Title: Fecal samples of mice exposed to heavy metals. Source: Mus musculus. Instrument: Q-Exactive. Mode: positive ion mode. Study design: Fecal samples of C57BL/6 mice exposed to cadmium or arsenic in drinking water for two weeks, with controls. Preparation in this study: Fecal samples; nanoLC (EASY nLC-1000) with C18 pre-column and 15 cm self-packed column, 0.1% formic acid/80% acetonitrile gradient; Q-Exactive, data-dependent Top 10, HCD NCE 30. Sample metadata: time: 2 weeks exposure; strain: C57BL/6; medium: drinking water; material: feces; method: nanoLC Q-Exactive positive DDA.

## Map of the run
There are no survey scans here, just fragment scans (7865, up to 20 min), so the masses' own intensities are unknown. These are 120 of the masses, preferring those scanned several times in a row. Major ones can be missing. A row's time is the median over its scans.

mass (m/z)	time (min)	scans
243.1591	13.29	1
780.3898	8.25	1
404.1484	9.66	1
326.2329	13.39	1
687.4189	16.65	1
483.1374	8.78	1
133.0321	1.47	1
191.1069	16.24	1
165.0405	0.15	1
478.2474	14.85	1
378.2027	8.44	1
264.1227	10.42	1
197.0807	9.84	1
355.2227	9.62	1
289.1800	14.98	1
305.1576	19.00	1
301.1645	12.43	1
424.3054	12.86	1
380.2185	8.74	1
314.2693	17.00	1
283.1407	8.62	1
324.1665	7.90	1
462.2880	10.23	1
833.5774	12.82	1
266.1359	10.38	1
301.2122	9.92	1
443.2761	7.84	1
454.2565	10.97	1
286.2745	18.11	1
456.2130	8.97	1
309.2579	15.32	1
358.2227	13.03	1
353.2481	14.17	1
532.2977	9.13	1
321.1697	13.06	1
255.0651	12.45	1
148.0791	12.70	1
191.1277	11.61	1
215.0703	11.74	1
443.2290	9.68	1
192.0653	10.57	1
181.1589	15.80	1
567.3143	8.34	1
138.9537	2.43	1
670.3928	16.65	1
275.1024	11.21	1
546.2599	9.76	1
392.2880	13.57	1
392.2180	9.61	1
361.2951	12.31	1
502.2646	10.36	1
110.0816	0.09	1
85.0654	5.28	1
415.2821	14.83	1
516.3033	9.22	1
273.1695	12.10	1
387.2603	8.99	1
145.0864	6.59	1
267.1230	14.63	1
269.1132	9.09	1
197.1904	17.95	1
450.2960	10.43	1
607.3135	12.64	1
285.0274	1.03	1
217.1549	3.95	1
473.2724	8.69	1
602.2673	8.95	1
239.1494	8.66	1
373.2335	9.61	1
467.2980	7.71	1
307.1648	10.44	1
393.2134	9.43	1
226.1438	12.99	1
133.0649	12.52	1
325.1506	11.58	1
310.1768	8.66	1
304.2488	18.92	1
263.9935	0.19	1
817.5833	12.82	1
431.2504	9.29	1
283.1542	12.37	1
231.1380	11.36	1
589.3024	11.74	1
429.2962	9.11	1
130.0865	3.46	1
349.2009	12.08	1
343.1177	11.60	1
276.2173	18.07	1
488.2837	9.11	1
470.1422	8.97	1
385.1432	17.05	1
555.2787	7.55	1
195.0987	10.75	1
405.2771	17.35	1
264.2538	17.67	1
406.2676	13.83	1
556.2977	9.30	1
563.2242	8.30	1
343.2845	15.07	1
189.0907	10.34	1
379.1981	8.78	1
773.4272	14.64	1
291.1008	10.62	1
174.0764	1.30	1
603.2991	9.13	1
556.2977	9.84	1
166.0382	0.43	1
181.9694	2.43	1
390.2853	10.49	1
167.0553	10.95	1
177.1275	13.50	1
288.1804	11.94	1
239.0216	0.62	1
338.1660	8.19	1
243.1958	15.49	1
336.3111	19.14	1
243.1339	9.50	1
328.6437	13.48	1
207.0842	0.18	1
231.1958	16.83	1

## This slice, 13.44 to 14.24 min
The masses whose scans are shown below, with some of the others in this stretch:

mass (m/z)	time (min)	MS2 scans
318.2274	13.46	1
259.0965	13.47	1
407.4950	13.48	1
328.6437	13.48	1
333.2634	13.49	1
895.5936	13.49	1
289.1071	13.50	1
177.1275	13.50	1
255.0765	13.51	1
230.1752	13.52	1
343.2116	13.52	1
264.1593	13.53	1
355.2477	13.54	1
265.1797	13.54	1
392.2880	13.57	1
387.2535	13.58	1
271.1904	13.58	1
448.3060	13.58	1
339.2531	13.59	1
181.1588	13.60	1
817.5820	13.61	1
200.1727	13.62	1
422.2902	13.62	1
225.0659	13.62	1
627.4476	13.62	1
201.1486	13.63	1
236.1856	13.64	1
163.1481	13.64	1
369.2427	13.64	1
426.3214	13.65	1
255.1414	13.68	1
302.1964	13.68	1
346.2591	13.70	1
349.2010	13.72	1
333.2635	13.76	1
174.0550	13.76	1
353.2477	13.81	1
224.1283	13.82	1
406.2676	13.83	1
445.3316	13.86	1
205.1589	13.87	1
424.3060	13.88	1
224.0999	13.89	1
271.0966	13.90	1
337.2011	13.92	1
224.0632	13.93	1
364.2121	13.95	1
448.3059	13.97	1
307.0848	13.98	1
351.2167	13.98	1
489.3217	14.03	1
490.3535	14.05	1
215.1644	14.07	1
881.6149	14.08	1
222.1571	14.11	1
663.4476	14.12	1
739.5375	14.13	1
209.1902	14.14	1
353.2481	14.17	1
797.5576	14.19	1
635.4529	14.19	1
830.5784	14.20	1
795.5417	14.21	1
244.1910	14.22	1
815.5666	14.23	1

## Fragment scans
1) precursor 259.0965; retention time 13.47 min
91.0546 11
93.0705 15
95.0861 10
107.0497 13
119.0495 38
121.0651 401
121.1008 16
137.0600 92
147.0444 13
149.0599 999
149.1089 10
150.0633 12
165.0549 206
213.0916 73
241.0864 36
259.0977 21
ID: Ion formula C15H15O4+; adduct and structure open. Class: Stilbenes.
Peak assignments: m/z 121.0651 C8H9O+ loss of C7H6O3; m/z 137.0600 C8H9O2+ loss of C7H6O2; m/z 149.0599 C9H9O2+ loss of C6H6O2; m/z 165.0549 C9H9O3+ loss of C6H6O; m/z 213.0916 C14H13O2+ loss of CH2O2; m/z 259.0977 C15H15O4+ (precursor)

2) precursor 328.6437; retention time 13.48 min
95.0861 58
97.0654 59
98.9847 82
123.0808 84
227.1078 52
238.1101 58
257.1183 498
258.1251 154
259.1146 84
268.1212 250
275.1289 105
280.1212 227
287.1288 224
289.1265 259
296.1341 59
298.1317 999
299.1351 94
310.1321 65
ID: By mass alone: 97.0654 C6H9O+, 95.0861 C7H11+.

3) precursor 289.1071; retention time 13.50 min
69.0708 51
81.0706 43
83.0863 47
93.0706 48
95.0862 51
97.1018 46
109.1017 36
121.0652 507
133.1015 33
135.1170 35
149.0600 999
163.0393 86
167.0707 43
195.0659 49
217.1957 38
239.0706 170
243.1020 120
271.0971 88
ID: Likely formula C16H16O5 ([M+H]+, ion C16H17O5+).
Peak assignments: m/z 69.0708 C5H9+; m/z 81.0706 C6H9+; m/z 83.0863 C6H11+; m/z 93.0706 C7H9+ loss of C9H8O5; m/z 95.0862 C7H11+ loss of C9H6O5; m/z 121.0652 C8H9O+ loss of C8H8O4; m/z 149.0600 C9H9O2+ loss of C7H8O3; m/z 163.0393 C9H7O3+ loss of C7H10O2; m/z 167.0707 C9H11O3+ loss of C7H6O2; m/z 195.0659 C10H11O4+ loss of C6H6O; m/z 239.0706 C15H11O3+; m/z 243.1020 C15H15O3+ loss of CH2O2; m/z 271.0971 C16H15O4+ loss of H2O

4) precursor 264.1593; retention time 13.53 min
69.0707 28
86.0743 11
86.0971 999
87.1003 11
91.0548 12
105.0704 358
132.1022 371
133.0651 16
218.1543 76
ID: Likely formula C15H21NO3 ([M+H]+, ion C15H22NO3+). Class: Carboxylic acids and derivatives.
Peak assignments: m/z 86.0971 C5H12N+ loss of C10H10O3; m/z 105.0704 C8H9+ loss of C7H13NO3; m/z 132.1022 C6H14NO2+ loss of C9H8O; m/z 218.1543 C14H20NO+ loss of CH2O2

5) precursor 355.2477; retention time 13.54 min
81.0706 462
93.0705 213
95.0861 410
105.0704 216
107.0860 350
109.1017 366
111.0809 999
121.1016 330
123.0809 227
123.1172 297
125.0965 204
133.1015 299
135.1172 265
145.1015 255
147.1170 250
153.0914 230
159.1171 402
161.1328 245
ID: Likely formula C20H34O5 ([M+H]+, ion C20H35O5+). Class: Prenol lipids.
Peak assignments: m/z 81.0706 C6H9+; m/z 93.0705 C7H9+; m/z 95.0861 C7H11+; m/z 105.0704 C8H9+; m/z 107.0860 C8H11+; m/z 109.1017 C8H13+; m/z 111.0809 C7H11O+; m/z 121.1016 C9H13+; m/z 123.0809 C8H11O+; m/z 123.1172 C9H15+; m/z 125.0965 C8H13O+; m/z 133.1015 C10H13+; m/z 135.1172 C10H15+; m/z 145.1015 C11H13+; m/z 147.1170 C11H15+; m/z 153.0914 C9H13O2+; m/z 159.1171 C12H15+; m/z 161.1328 C12H17+ loss of C8H18O5

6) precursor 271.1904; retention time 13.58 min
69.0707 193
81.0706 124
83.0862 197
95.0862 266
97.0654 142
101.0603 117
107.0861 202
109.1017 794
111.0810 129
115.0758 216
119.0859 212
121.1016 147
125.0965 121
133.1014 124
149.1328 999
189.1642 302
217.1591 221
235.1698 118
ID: Likely formula C15H26O4 ([M+H]+, ion C15H27O4+).
Peak assignments: m/z 69.0707 C5H9+; m/z 81.0706 C6H9+ loss of C9H18O4; m/z 83.0862 C6H11+ loss of C9H16O4; m/z 95.0862 C7H11+ loss of C8H16O4; m/z 97.0654 C6H9O+ loss of C9H18O3; m/z 101.0603 C5H9O2+ loss of C10H18O2; m/z 107.0861 C8H11+ loss of C7H16O4; m/z 109.1017 C8H13+ loss of C7H14O4; m/z 111.0810 C7H11O+ loss of C8H16O3; m/z 115.0758 C6H11O2+ loss of C9H16O2; m/z 119.0859 C9H11+; m/z 121.1016 C9H13+ loss of C6H14O4; m/z 125.0965 C8H13O+ loss of C7H14O3; m/z 133.1014 C10H13+; m/z 149.1328 C11H17+ loss of C4H10O4; m/z 189.1642 C14H21+; m/z 217.1591 C15H21O+ loss of 3 H2O; m/z 235.1698 C15H23O2+ loss of 2 H2O

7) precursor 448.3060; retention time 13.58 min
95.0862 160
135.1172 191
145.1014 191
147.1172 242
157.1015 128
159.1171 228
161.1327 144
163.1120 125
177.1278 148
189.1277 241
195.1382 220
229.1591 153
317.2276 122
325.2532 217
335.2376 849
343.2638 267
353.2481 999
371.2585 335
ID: Ion formula C26H42NO5+; adduct and structure open. Class: Steroids and steroid derivatives.
Peak assignments: m/z 95.0862 C7H11+; m/z 135.1172 C10H15+; m/z 145.1014 C11H13+; m/z 147.1172 C11H15+; m/z 157.1015 C12H13+; m/z 159.1171 C12H15+; m/z 161.1327 C12H17+; m/z 163.1120 C11H15O+; m/z 177.1278 C12H17O+; m/z 189.1277 C13H17O+; m/z 195.1382 C12H19O2+; m/z 229.1591 C16H21O+; m/z 317.2276 C24H29+; m/z 325.2532 C23H33O+ loss of C3H9NO4; m/z 335.2376 C24H31O+; m/z 343.2638 C23H35O2+ loss of C3H7NO3; m/z 353.2481 C24H33O2+; m/z 371.2585 C24H35O3+ loss of C2H7NO2

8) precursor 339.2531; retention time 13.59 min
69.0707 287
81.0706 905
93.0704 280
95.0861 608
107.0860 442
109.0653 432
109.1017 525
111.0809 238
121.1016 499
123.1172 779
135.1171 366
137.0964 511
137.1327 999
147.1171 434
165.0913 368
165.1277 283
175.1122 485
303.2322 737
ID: Likely formula C20H34O4 ([M+H]+, ion C20H35O4+).
Peak assignments: m/z 69.0707 C5H9+; m/z 81.0706 C6H9+; m/z 93.0704 C7H9+; m/z 95.0861 C7H11+; m/z 107.0860 C8H11+; m/z 109.0653 C7H9O+; m/z 109.1017 C8H13+; m/z 111.0809 C7H11O+; m/z 121.1016 C9H13+; m/z 123.1172 C9H15+; m/z 135.1171 C10H15+; m/z 137.0964 C9H13O+; m/z 137.1327 C10H17+; m/z 147.1171 C11H15+ loss of C9H20O4; m/z 165.0913 C10H13O2+ loss of C10H22O2; m/z 165.1277 C11H17O+ loss of C9H18O3; m/z 175.1122 C12H15O+; m/z 303.2322 C20H31O2+ loss of 2 H2O

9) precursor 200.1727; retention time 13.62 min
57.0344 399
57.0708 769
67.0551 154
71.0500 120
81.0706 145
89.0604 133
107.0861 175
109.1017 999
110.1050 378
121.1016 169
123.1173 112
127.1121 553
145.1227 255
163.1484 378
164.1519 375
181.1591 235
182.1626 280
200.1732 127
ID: Ion formula C12H23O2+; adduct and structure open. The selected precursor is its M+1 isotope peak.

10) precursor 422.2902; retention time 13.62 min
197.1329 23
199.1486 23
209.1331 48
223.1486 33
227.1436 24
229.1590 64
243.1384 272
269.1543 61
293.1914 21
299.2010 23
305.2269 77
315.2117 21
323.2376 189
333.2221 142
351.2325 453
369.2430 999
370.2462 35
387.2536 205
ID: Tentatively 3a-7,12-diketo-cholanic-acid, CC(CCC(=O)O)C1CCC2C3C(=O)CC4CC(O)CCC4(C)C3CC(=O)C12C or a related isomer (C24H36O5, [M+NH4]+). Class: Steroids and steroid derivatives.
Peak assignments: m/z 209.1331 C16H17+; m/z 229.1590 C16H21O+ loss of C8H19NO4; m/z 305.2269 C23H29+; m/z 323.2376 C23H31O+; m/z 333.2221 C24H29O+; m/z 351.2325 C24H31O2+; m/z 369.2430 C24H33O3+ loss of 2 H2O + NH3; m/z 387.2536 C24H35O4+ loss of H2O + NH3
Structure candidates for C24H36O5 [M+NH4]+, most likely first: 3a-7,12-diketo-cholanic-acid, CC(CCC(=O)O)C1CCC2C3C(=O)CC4CC(O)CCC4(C)C3CC(=O)C12C: 0.32; something else: 0.68

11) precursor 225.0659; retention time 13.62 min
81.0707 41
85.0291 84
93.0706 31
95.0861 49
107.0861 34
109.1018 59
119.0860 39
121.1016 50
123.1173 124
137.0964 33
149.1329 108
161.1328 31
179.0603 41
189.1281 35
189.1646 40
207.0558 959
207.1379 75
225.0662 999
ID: [M+H]+ of C13H8N2O2; probably phenazine-1-carboxylic acid, O=C(O)c1cccc2nc3ccccc3nc12 or a near isomer.
Peak assignments: m/z 179.0603 C12H7N2+ loss of CH2O2; m/z 207.0558 C13H7N2O+ loss of H2O; m/z 225.0662 C13H9N2O2+ (precursor)
Structure candidates for C13H8N2O2 [M+H]+, most likely first: phenazine-1-carboxylic acid, O=C(O)c1cccc2nc3ccccc3nc12: 0.35; something else: 0.65

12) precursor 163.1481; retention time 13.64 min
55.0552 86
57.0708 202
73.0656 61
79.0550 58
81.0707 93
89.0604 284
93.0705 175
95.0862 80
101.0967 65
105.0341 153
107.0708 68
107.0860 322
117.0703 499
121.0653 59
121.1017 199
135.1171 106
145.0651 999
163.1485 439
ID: Ion formula C12H19+; adduct and structure open. Another ion of the same compound would help confirm this.

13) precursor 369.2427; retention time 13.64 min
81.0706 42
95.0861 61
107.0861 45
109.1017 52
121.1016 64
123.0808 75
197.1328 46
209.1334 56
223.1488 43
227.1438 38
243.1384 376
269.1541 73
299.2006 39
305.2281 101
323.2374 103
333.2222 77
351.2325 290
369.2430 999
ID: Comes out with scan 10, and the two masses fit one molecule, C24H36O5, as [M+NH4]+ there and [M+H-2H2O]+ here. That would make the ion C24H33O3+.
Peak assignments: m/z 81.0706 C6H9+; m/z 95.0861 C7H11+; m/z 107.0861 C8H11+; m/z 109.1017 C8H13+; m/z 121.1016 C9H13+; m/z 123.0808 C8H11O+; m/z 197.1328 C15H17+ loss of C9H16O3; m/z 209.1334 C16H17+ loss of C8H16O3; m/z 223.1488 C17H19+ loss of C7H14O3; m/z 227.1438 C16H19O+ loss of C8H14O2; m/z 243.1384 C16H19O2+ loss of C8H14O; m/z 269.1541 C18H21O2+ loss of C6H12O; m/z 299.2006 C20H27O2+ loss of C4H6O; m/z 305.2281 C23H29+ loss of CH2O2 + H2O; m/z 323.2374 C23H31O+ loss of CH2O2; m/z 333.2222 C24H29O+ loss of 2 H2O; m/z 351.2325 C24H31O2+ loss of H2O; m/z 369.2430 C24H33O3+ (precursor)

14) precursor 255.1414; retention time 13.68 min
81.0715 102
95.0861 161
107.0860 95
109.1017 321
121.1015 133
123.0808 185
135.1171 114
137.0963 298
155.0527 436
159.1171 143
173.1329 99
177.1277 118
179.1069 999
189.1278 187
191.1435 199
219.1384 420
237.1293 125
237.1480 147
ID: Likely formula C14H22O2S ([M+H]+, ion C14H23O2S+).
Peak assignments: m/z 95.0861 C7H11+ loss of C7H12O2S; m/z 107.0860 C8H11+ loss of C6H12O2S; m/z 109.1017 C8H13+ loss of C6H10O2S; m/z 121.1015 C9H13+ loss of C5H10O2S; m/z 123.0808 C8H11O+ loss of C6H12OS; m/z 135.1171 C10H15+ loss of C4H8O2S; m/z 137.0963 C9H13O+ loss of C5H10OS; m/z 155.0527 C8H11OS+ loss of C6H12O; m/z 159.1171 C12H15+; m/z 173.1329 C13H17+; m/z 177.1277 C12H17O+ loss of C2H6OS; m/z 179.1069 C11H15O2+ loss of C3H8S; m/z 189.1278 C13H17O+; m/z 191.1435 C13H19O+ loss of CH4OS; m/z 219.1384 C14H19O2+

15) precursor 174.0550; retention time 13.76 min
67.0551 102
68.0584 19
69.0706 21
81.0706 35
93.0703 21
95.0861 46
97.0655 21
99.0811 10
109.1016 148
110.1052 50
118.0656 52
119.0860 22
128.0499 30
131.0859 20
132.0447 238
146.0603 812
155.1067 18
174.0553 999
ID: Losses from the precursor: CO to 146.0603, C2H2O to 132.0447. Candidate ion formulas, none certain: C10H8NO2+, score 0.92. Assuming C10H8NO2+: assigned product ions: 146.0603 C9H8NO+, 132.0447 C8H6NO+, 118.0656 C8H8N+. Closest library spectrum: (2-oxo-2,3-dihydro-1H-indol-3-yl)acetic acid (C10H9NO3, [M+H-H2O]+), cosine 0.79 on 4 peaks; too weak to name it.

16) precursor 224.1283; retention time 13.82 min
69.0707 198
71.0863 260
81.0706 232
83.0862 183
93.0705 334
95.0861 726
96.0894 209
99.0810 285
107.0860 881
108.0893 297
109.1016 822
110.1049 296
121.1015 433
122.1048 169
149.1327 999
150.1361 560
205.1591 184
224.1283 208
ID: Ion formula probably C12H18NO3+.
Peak assignments: m/z 69.0707 C5H9+ loss of C7H9NO3; m/z 71.0863 C5H11+ loss of C7H7NO3; m/z 81.0706 C6H9+ loss of C6H9NO3; m/z 83.0862 C6H11+ loss of C6H7NO3; m/z 93.0705 C7H9+ loss of C5H9NO3; m/z 95.0861 C7H11+ loss of C5H7NO3; m/z 99.0810 C6H11O+ loss of C6H7NO2; m/z 107.0860 C8H11+ loss of C4H7NO3; m/z 109.1016 C8H13+ loss of C4H5NO3; m/z 121.1015 C9H13+ loss of C3H5NO3; m/z 149.1327 C11H17+ loss of CHNO3; m/z 224.1283 C12H18NO3+ (precursor)

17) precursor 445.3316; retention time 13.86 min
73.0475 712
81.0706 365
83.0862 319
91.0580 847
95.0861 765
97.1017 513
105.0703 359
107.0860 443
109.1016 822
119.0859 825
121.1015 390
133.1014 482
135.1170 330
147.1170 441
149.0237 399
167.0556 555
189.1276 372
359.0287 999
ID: Likely formula C28H44O4 ([M+H]+, ion C28H45O4+).
Peak assignments: m/z 81.0706 C6H9+; m/z 83.0862 C6H11+; m/z 95.0861 C7H11+; m/z 97.1017 C7H13+; m/z 105.0703 C8H9+; m/z 107.0860 C8H11+; m/z 109.1016 C8H13+; m/z 119.0859 C9H11+; m/z 121.1015 C9H13+; m/z 133.1014 C10H13+; m/z 135.1170 C10H15+; m/z 147.1170 C11H15+; m/z 149.0237 C8H5O3+; m/z 189.1276 C13H17O+

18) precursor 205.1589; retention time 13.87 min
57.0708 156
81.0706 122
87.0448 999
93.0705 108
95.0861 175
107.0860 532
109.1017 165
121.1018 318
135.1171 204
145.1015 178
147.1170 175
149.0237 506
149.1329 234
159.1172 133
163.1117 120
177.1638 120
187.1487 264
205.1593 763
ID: Ion formula C14H21O+; adduct and structure open.
Peak assignments: m/z 57.0708 C4H9+ loss of C10H12O; m/z 81.0706 C6H9+ loss of C8H12O; m/z 93.0705 C7H9+ loss of C7H12O; m/z 95.0861 C7H11+ loss of C7H10O; m/z 107.0860 C8H11+ loss of C6H10O; m/z 109.1017 C8H13+ loss of C6H8O; m/z 121.1018 C9H13+ loss of C5H8O; m/z 135.1171 C10H15+ loss of C4H6O; m/z 145.1015 C11H13+ loss of C3H8O; m/z 147.1170 C11H15+ loss of C3H6O; m/z 149.1329 C11H17+ loss of C3H4O; m/z 159.1172 C12H15+ loss of C2H6O; m/z 163.1117 C11H15O+ loss of C3H6; m/z 177.1638 C13H21+ loss of CO; m/z 187.1487 C14H19+ loss of H2O; m/z 205.1593 C14H21O+ (precursor)

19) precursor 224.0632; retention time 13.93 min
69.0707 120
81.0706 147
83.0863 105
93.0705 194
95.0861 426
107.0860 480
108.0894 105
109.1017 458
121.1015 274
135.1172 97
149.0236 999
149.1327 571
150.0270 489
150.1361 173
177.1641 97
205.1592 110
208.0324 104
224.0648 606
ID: Not annotated.

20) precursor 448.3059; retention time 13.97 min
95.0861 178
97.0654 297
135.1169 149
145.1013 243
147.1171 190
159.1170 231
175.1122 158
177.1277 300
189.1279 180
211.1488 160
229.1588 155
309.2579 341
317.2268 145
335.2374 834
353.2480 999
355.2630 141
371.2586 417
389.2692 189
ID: Ion formula C26H42NO5+; adduct and structure open. Class: Steroids and steroid derivatives.
Peak assignments: m/z 95.0861 C7H11+; m/z 97.0654 C6H9O+; m/z 135.1169 C10H15+; m/z 145.1013 C11H13+; m/z 147.1171 C11H15+; m/z 159.1170 C12H15+; m/z 175.1122 C12H15O+; m/z 177.1277 C12H17O+; m/z 189.1279 C13H17O+; m/z 211.1488 C16H19+; m/z 229.1588 C16H21O+; m/z 309.2579 C23H33+ loss of C3H9NO5; m/z 317.2268 C24H29+; m/z 335.2374 C24H31O+; m/z 353.2480 C24H33O2+; m/z 355.2630 C24H35O2+ loss of C2H7NO3; m/z 371.2586 C24H35O3+ loss of C2H7NO2; m/z 389.2692 C24H37O4+ loss of C2H5NO

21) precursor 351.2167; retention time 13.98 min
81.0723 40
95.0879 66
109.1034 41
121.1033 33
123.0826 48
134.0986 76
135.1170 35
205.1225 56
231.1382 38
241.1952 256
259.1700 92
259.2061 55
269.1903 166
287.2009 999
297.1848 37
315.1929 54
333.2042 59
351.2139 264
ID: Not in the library, but it fragments like Gibberellin A12 (C=C1CC23CC1CCC2C1(C)CCCC(C)(C(=O)O)C1C3C(=O)O) offset by +18.0106 = +H2O. Ion formula C20H31O5+. Treat the relationship as a lead only.
Peak assignments: m/z 135.1170 C10H15+; m/z 231.1382 C15H19O2+ loss of C5H12O3; m/z 241.1952 C18H25+ loss of C2H6O5; m/z 259.2061 C18H27O+ loss of C2H4O4; m/z 269.1903 C19H25O+; m/z 287.2009 C19H27O2+ loss of CH2O2 + H2O; m/z 351.2139 C20H31O5+ (precursor)

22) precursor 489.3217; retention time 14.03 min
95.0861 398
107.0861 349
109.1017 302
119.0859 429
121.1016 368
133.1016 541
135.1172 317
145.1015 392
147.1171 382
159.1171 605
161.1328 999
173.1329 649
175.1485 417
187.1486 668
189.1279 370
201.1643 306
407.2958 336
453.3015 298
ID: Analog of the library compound (CC1CCC2(C(=O)O)CCC3(C)C(=CCC4C5(C)C(O)C(O)C(O)C(C)(C)C5CCC43C)C2C1(C)O); mass difference -16.0313, -CH4. Ion C29H45O6+, neutral C29H44O6. The link is tentative.
Peak assignments: m/z 95.0861 C7H11+; m/z 107.0861 C8H11+; m/z 119.0859 C9H11+; m/z 121.1016 C9H13+; m/z 133.1016 C10H13+; m/z 135.1172 C10H15+; m/z 145.1015 C11H13+; m/z 147.1171 C11H15+; m/z 159.1171 C12H15+; m/z 161.1328 C12H17+; m/z 173.1329 C13H17+; m/z 175.1485 C13H19+; m/z 187.1486 C14H19+; m/z 189.1279 C13H17O+; m/z 201.1643 C15H21+; m/z 407.2958 C28H39O2+; m/z 453.3015 C29H41O4+ loss of 2 H2O

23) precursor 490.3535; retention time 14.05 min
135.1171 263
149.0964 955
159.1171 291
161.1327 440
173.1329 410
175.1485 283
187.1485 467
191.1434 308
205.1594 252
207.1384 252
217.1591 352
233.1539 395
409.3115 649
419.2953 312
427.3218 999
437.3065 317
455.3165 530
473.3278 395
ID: Ion formula C29H48NO5+; adduct and structure open.
Peak assignments: m/z 135.1171 C10H15+; m/z 149.0964 C10H13O+; m/z 159.1171 C12H15+; m/z 161.1327 C12H17+; m/z 173.1329 C13H17+; m/z 175.1485 C13H19+; m/z 187.1485 C14H19+; m/z 191.1434 C13H19O+; m/z 205.1594 C14H21O+; m/z 207.1384 C13H19O2+; m/z 217.1591 C15H21O+; m/z 233.1539 C15H21O2+; m/z 409.3115 C28H41O2+; m/z 419.2953 C29H39O2+; m/z 427.3218 C28H43O3+ loss of CH5NO2; m/z 437.3065 C29H41O3+ loss of 2 H2O + NH3; m/z 455.3165 C29H43O4+ loss of H2O + NH3; m/z 473.3278 C29H45O5+ loss of NH3

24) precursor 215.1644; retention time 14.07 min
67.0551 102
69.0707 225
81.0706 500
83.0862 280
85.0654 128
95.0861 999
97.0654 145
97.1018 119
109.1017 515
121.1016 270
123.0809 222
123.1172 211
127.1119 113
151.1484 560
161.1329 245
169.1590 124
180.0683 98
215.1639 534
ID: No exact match. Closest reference: Dodecanedioic acid, O=C(O)CCCCCCCCCCC(=O)O ([M+H-H2O]+ 213.1485), shifted by +2.0157 (+H2). Ion formula C12H23O3+. The formula is firmer than the structure.
Peak assignments: m/z 67.0551 C5H7+ loss of C7H16O3; m/z 69.0707 C5H9+ loss of C7H14O3; m/z 81.0706 C6H9+ loss of C6H14O3; m/z 83.0862 C6H11+ loss of C6H12O3; m/z 85.0654 C5H9O+ loss of C7H14O2; m/z 95.0861 C7H11+ loss of C5H12O3; m/z 97.0654 C6H9O+ loss of C6H14O2; m/z 97.1018 C7H13+ loss of C5H10O3; m/z 109.1017 C8H13+ loss of C4H10O3; m/z 121.1016 C9H13+; m/z 123.1172 C9H15+ loss of C3H8O3; m/z 127.1119 C8H15O+ loss of C4H8O2; m/z 151.1484 C11H19+ loss of CH2O2 + H2O; m/z 161.1329 C12H17+ loss of 3 H2O; m/z 169.1590 C11H21O+ loss of CH2O2; m/z 215.1639 C12H23O3+ (precursor)

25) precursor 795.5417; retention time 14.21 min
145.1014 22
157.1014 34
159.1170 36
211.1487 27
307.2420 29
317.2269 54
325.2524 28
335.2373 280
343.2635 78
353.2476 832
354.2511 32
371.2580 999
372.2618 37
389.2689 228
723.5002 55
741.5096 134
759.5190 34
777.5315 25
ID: Ion formula probably C48H75O9+. Another ion of the same compound would help confirm this.
Peak assignments: m/z 317.2269 C24H29+; m/z 335.2373 C24H31O+; m/z 343.2635 C23H35O2+; m/z 353.2476 C24H33O2+; m/z 371.2580 C24H35O3+; m/z 389.2689 C24H37O4+; m/z 723.5002 C48H67O5+; m/z 741.5096 C48H69O6+ loss of 3 H2O

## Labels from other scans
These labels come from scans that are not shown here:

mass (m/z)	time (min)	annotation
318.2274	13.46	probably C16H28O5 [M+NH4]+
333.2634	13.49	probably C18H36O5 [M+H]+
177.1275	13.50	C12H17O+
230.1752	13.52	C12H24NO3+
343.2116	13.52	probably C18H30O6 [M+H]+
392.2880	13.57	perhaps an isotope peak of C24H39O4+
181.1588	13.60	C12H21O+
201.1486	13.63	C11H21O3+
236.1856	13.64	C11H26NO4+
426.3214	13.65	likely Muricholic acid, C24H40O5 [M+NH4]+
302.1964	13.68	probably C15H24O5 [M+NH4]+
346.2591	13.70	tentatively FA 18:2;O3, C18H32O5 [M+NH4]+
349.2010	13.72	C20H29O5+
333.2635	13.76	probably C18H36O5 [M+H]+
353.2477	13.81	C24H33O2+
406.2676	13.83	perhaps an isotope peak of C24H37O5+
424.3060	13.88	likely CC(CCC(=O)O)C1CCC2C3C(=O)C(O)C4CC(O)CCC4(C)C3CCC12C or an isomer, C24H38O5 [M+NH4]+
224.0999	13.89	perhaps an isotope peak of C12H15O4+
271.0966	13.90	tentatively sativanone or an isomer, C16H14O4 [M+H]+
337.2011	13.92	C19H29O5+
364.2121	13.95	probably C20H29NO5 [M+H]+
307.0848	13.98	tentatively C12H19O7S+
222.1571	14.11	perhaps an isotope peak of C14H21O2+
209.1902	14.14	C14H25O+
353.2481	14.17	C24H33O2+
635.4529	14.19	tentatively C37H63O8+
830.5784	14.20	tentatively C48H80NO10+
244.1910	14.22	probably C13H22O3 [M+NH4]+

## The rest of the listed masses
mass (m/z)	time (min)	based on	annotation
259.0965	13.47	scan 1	C15H15O4+
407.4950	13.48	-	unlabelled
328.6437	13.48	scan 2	unlabelled
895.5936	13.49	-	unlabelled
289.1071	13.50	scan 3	probably C16H16O5 [M+H]+
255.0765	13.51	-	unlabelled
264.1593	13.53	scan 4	probably C15H21NO3 [M+H]+
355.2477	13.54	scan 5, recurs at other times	probably C20H34O5 [M+H]+ (perhaps background, or a peak's tail)
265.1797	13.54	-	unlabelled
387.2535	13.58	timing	probably [M+H-H2O]+ of the molecule that gives 422.2902 (tentatively 3a-7,12-diketo-cholanic-acid or an isomer)
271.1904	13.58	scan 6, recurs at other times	probably C15H26O4 [M+H]+ (perhaps background, or a peak's tail)
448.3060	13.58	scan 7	C26H42NO5+
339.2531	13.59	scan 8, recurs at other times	probably C20H34O4 [M+H]+ (perhaps background, or a peak's tail)
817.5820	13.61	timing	probably [2M+H]+ of the molecule that gives 426.3214 (likely Muricholic acid)
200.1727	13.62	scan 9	perhaps an isotope peak of C12H23O2+
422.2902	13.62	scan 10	tentatively 3a-7,12-diketo-cholanic-acid or an isomer, C24H36O5 [M+NH4]+
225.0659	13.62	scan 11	likely phenazine-1-carboxylic acid or an isomer, C13H8N2O2 [M+H]+
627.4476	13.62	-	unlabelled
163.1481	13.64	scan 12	probably C12H19+
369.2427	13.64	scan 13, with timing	probably [M+H-2H2O]+ of the molecule that gives 422.2902 (tentatively 3a-7,12-diketo-cholanic-acid or an isomer)
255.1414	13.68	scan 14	probably C14H22O2S [M+H]+
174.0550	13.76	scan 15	unlabelled
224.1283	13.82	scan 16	tentatively C12H18NO3+
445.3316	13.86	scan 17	probably C28H44O4 [M+H]+
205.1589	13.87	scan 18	C14H21O+
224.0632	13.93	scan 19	unlabelled
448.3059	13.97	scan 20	C26H42NO5+
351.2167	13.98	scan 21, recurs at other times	C20H31O5+ (perhaps background, or a peak's tail)
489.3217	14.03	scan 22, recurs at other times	C29H45O6+ (perhaps background, or a peak's tail)
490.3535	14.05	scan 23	C29H48NO5+
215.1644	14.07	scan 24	C12H23O3+
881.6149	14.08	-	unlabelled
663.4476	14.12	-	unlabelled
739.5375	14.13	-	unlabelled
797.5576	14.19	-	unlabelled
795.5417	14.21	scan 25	tentatively C48H75O9+
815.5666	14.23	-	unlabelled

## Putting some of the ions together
- At 13.62 min, 3 masses probably come from one molecule, tentatively 3a-7,12-diketo-cholanic-acid or an isomer (C24H36O5): 422.2902 [M+NH4]+, 387.2535 [M+H-H2O]+ and 369.2427 [M+H-2H2O]+.
- At 13.65 min, 2 masses probably come from one molecule, likely Muricholic acid (C24H40O5): 426.3214 [M+NH4]+ and 817.5820 [2M+H]+.